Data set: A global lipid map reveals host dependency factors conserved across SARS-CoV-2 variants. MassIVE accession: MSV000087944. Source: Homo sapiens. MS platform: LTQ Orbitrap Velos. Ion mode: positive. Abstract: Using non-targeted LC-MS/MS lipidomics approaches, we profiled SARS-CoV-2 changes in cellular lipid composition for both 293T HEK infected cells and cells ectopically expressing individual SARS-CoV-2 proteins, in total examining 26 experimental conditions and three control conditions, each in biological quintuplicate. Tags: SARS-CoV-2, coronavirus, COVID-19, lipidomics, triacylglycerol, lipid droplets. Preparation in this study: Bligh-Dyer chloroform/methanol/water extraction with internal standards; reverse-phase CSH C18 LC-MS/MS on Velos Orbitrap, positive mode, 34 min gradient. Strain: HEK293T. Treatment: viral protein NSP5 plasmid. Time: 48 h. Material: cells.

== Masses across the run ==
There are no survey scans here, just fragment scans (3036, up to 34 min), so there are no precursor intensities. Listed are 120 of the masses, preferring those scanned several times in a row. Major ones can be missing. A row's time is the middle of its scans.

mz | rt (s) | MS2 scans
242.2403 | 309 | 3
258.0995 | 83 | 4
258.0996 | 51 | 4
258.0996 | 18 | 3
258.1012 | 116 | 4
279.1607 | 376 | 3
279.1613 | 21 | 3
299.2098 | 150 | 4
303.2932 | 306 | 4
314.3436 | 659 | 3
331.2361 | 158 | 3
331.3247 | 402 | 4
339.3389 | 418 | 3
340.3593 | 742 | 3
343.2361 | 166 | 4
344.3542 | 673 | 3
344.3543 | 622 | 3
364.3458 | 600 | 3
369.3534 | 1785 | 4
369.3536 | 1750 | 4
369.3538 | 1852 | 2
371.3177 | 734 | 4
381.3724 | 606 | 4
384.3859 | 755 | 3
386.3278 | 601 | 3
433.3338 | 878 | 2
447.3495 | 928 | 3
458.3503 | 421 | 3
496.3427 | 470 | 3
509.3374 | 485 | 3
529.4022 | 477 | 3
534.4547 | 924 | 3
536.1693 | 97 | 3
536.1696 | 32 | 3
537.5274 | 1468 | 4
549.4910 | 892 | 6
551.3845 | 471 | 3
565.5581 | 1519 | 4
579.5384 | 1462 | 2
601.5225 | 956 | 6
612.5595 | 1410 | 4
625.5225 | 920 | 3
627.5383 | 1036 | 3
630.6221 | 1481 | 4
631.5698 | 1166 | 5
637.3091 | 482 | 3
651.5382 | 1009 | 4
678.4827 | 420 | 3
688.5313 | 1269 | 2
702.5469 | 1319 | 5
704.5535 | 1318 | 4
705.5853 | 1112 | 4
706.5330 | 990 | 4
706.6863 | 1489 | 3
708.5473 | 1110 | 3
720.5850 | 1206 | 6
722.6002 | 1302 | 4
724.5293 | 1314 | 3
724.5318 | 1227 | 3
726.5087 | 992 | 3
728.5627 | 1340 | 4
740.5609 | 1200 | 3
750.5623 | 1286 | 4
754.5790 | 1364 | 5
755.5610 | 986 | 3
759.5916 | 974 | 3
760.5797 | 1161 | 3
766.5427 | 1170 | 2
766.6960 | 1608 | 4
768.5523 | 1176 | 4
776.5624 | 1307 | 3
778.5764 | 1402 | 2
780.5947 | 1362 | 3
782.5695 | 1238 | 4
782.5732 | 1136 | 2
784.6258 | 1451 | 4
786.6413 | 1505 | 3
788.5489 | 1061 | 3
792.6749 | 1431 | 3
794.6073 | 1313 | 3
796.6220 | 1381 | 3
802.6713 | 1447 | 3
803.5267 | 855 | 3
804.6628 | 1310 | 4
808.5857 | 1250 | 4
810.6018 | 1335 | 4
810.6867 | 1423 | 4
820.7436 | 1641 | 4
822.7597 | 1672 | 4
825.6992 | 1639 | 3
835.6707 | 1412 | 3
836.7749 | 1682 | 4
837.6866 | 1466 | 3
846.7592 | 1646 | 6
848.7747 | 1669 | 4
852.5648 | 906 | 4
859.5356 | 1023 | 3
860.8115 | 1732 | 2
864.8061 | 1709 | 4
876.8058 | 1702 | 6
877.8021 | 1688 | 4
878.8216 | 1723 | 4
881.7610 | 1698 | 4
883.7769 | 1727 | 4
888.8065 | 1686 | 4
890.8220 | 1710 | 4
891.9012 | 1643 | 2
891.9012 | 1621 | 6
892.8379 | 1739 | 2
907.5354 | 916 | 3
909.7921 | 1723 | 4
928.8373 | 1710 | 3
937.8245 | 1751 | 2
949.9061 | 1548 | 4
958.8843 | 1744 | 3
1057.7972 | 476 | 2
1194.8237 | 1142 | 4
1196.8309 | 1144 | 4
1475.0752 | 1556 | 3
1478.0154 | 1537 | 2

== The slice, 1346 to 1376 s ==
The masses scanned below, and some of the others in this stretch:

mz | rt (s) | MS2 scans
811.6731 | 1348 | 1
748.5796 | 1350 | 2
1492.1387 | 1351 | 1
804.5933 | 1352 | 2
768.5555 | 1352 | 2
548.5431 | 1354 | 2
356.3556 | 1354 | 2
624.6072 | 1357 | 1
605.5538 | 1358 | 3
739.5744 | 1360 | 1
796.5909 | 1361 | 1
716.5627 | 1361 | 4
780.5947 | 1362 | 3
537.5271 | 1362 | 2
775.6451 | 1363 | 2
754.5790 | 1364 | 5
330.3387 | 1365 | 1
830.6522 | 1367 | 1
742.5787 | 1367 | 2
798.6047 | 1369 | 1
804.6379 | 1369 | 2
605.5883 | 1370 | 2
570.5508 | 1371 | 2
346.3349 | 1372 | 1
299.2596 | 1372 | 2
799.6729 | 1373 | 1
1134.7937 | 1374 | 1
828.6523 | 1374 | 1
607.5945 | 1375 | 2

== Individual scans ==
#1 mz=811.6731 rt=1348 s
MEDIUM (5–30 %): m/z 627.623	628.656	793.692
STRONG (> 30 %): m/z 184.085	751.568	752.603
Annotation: Best ion formula, uncertain: C47H92N2O6P+. A better scan would help confirm this.

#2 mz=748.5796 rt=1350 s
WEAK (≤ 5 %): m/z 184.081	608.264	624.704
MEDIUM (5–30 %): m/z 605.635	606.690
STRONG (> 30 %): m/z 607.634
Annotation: Best ion formula, uncertain: C41H81NO8P+. The selected precursor is its M+2 isotope peak.

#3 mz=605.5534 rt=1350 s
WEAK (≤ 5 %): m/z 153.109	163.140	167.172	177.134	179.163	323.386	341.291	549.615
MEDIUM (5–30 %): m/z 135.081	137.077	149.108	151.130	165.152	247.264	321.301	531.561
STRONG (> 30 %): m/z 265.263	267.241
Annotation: Best ion formula, uncertain: C39H73O4+. A better scan would help confirm this. Some main peaks are unassigned, so the spectrum may be mixed.

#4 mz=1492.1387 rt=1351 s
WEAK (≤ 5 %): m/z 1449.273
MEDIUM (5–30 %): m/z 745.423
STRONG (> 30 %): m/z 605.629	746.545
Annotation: Composition C82H161N2O16P2+; not identified further. This ion alone may not settle the call. Some main peaks are unassigned, so the spectrum may be mixed.

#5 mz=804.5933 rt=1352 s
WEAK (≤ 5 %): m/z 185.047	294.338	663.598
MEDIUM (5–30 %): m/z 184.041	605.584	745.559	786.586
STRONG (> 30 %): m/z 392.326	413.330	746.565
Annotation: Best ion formula, uncertain: C47H83NO7P+. A better scan would help confirm this. Confidence 0.76.
Assigned peaks:
- m/z 184.041 C11H6NO2+
- m/z 413.330 C27H43NO2+•
- m/z 745.559 C45H78O6P+ (loss of C2H5NO)
- m/z 746.565 C45H79O6P+•
- m/z 786.586 C47H81NO6P+ (loss of H2O)

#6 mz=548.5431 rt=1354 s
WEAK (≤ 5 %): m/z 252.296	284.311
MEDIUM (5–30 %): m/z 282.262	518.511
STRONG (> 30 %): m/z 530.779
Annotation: Composition C36H70NO2+; not identified further. A better scan would help confirm this. Some main peaks are unassigned, so the spectrum may be mixed.

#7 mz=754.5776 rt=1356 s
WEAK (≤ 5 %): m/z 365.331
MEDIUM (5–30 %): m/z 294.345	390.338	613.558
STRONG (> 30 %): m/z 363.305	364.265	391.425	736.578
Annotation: Best ion formula, uncertain: C43H81NO7P+. A better scan would help confirm this. Confidence 0.72.
Assigned peaks:
- m/z 363.305 C20H44O3P+
- m/z 364.265 C25H34NO+
- m/z 390.338 C25H44NO2+
- m/z 613.558 C41H73O3+ (loss of C2H8NO4P)

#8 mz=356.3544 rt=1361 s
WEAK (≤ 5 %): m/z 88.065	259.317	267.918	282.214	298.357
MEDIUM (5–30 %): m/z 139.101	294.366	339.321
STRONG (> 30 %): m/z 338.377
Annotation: Best ion formula, uncertain: C22H46NO2+. Some main peaks are unassigned, so the spectrum may be mixed.

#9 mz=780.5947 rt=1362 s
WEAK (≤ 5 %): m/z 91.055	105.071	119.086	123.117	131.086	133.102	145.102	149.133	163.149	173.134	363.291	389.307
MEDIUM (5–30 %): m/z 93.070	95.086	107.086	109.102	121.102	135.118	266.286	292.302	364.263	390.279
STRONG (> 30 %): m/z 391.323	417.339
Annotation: Composition C45H83NO7P+; not identified further. Confidence 0.98.
Assigned peaks:
- m/z 93.070 C7H9+
- m/z 95.086 C7H11+
- m/z 107.086 C8H11+
- m/z 109.102 C8H13+
- m/z 121.102 C9H13+
- m/z 135.118 C10H15+
- m/z 266.286 C18H36N+
- m/z 292.302 C20H38N+
- m/z 364.263 C18H39NO4P+
- m/z 390.279 C20H41NO4P+
- m/z 391.323 C25H43O3+
- m/z 417.339 C27H45O3+

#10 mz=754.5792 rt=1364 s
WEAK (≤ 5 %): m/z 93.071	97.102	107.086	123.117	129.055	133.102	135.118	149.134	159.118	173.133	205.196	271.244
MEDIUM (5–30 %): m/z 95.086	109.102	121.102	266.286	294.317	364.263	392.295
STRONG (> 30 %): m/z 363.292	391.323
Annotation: Composition C43H81NO7P+; not identified further. Confidence 1.00. Class: Glycerophospholipids.
Assigned peaks:
- m/z 93.071 C7H9+
- m/z 95.086 C7H11+
- m/z 107.086 C8H11+
- m/z 109.102 C8H13+
- m/z 121.102 C9H13+
- m/z 135.118 C10H15+
- m/z 266.286 C18H36N+
- m/z 294.317 C20H40N+
- m/z 363.292 C23H39O3+
- m/z 364.263 C18H39NO4P+
- m/z 391.323 C25H43O3+
- m/z 392.295 C20H43NO4P+

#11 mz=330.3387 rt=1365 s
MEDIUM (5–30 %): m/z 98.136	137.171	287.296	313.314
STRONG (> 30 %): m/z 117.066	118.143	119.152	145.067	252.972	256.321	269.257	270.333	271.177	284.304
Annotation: Composition C20H44NO2+; not identified further. Some main peaks are unassigned, so the spectrum may be mixed.

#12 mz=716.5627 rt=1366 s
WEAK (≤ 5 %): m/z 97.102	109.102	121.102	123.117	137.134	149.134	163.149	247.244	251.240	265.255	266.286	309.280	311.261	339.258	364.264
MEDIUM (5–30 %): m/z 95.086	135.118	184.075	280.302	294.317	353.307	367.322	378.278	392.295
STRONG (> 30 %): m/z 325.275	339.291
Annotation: Ion C40H79NO7P+, likely [M+H]+ of C40H78NO7P; structure open. Confidence 0.97.
Assigned peaks:
- m/z 95.086 C7H11+
- m/z 97.102 C7H13+
- m/z 121.102 C9H13+
- m/z 123.117 C9H15+
- m/z 135.118 C10H15+
- m/z 184.075 C5H15NO4P+
- m/z 280.302 C19H38N+
- m/z 294.317 C20H40N+
- m/z 311.261 C19H35O3+
- m/z 325.275 C20H37O3+
- m/z 339.291 C21H39O3+
- m/z 353.307 C22H41O3+
- m/z 367.322 C23H43O3+
- m/z 378.278 C19H41NO4P+
- m/z 392.295 C20H43NO4P+

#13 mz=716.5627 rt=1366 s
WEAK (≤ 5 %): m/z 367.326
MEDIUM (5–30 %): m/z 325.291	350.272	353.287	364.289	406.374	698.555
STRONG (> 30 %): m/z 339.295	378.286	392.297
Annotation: Composition C40H79NO7P+; not identified further.

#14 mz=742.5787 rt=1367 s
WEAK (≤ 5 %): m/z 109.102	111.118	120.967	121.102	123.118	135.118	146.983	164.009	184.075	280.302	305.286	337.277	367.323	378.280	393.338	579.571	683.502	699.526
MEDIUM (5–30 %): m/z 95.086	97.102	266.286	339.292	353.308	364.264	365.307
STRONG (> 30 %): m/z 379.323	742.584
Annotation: Ion C42H81NO7P+, likely [M+H]+ of C42H80NO7P; structure open. Confidence 0.96. Class: Glycerophospholipids.
Assigned peaks:
- m/z 95.086 C7H11+
- m/z 97.102 C7H13+
- m/z 109.102 C8H13+
- m/z 266.286 C18H36N+
- m/z 339.292 C21H39O3+
- m/z 353.308 C22H41O3+
- m/z 364.264 C18H39NO4P+
- m/z 365.307 C23H41O3+
- m/z 379.323 C24H43O3+
- m/z 393.338 C25H45O3+
- m/z 742.584 C42H81NO7P+ precursor

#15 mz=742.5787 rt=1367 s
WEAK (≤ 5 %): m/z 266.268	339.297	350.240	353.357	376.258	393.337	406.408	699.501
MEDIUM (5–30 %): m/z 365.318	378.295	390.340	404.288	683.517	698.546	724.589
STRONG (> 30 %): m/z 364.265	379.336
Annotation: Probably PE 37:1, C42H82NO8P, as [M+H-H2O]+. Confidence 0.71.
Assigned peaks:
- m/z 364.265 C25H34NO+
- m/z 379.336 C21H48O3P+
- m/z 390.340 C25H44NO2+

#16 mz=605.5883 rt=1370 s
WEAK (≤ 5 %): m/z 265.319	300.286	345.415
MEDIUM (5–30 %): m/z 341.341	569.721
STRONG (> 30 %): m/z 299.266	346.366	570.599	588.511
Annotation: Likely inorganic or metal-containing ion. A better scan would help confirm this. Confidence 0.78.

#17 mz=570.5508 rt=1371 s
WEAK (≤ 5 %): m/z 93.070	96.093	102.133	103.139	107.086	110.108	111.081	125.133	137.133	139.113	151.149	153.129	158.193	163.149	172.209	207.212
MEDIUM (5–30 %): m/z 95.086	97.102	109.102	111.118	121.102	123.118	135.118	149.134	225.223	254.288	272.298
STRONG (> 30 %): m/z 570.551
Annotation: Best ion formula, uncertain: C35H72NO4+. A better scan would help confirm this. Confidence 0.55.
Assigned peaks:
- m/z 93.070 C7H9+
- m/z 95.086 C7H11+
- m/z 97.102 C7H13+
- m/z 107.086 C8H11+
- m/z 109.102 C8H13+
- m/z 111.081 C7H11O+
- m/z 111.118 C8H15+
- m/z 121.102 C9H13+
- m/z 123.118 C9H15+
- m/z 125.133 C9H17+
- m/z 135.118 C10H15+
- m/z 137.133 C10H17+
- m/z 139.113 C9H15O+
- m/z 149.134 C11H17+
- m/z 151.149 C11H19+
- m/z 153.129 C10H17O+
- m/z 163.149 C12H19+
- m/z 207.212 C15H27+
- m/z 225.223 C15H29O+
- m/z 570.551 C35H72NO4+ precursor

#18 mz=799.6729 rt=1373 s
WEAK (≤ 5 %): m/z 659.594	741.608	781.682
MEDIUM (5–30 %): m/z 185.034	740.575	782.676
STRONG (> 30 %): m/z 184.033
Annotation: Ion C46H92N2O6P+, likely [M+H]+ of C46H91N2O6P; structure open. A better scan would help confirm this. Confidence 0.78.

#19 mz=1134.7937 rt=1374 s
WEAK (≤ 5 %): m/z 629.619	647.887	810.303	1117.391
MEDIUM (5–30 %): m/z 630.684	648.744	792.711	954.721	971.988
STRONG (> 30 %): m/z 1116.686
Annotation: Best ion formula, uncertain: C60H112NO18+. A better scan would help confirm this. Some main peaks are unassigned, so the spectrum may be mixed.

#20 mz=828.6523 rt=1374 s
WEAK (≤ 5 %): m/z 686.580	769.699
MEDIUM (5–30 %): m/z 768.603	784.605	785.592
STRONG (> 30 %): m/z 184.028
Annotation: Best ion formula, uncertain: C47H91NO8P+. A better scan would help confirm this.

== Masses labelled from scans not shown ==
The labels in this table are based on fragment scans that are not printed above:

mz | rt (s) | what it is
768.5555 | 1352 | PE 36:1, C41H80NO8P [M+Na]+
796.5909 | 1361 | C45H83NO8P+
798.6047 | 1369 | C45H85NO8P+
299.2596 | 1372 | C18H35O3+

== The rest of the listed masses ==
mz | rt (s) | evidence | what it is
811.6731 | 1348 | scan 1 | tentatively C47H92N2O6P+
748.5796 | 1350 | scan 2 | perhaps an isotope peak of C41H81NO8P+
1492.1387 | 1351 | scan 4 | probably C82H161N2O16P2+ (the spectrum may be mixed)
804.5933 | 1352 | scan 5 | tentatively C47H83NO7P+
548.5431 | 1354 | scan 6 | probably C36H70NO2+ (the spectrum may be mixed)
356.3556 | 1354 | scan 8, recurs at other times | tentatively C22H46NO2+ (the spectrum may be mixed) (perhaps background, or a peak's tail)
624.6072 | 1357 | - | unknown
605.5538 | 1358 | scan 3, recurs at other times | tentatively C39H73O4+ (the spectrum may be mixed) (perhaps background, or a peak's tail)
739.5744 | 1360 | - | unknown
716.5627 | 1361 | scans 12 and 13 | probably C40H78NO7P [M+H]+
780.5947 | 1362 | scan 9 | C45H83NO7P+
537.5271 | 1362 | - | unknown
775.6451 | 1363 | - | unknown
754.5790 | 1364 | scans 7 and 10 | tentatively C43H81NO7P+
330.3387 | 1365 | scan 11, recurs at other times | probably C20H44NO2+ (the spectrum may be mixed) (perhaps background, or a peak's tail)
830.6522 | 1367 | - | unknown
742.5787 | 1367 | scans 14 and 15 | likely PE 37:1, C42H82NO8P [M+H-H2O]+
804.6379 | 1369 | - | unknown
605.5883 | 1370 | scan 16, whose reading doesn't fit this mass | unknown
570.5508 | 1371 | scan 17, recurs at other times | tentatively C35H72NO4+ (perhaps background, or a peak's tail)
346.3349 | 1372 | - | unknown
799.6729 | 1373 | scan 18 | probably C46H91N2O6P [M+H]+
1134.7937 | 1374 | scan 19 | tentatively C60H112NO18+ (the spectrum may be mixed)
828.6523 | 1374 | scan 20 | tentatively C47H91NO8P+
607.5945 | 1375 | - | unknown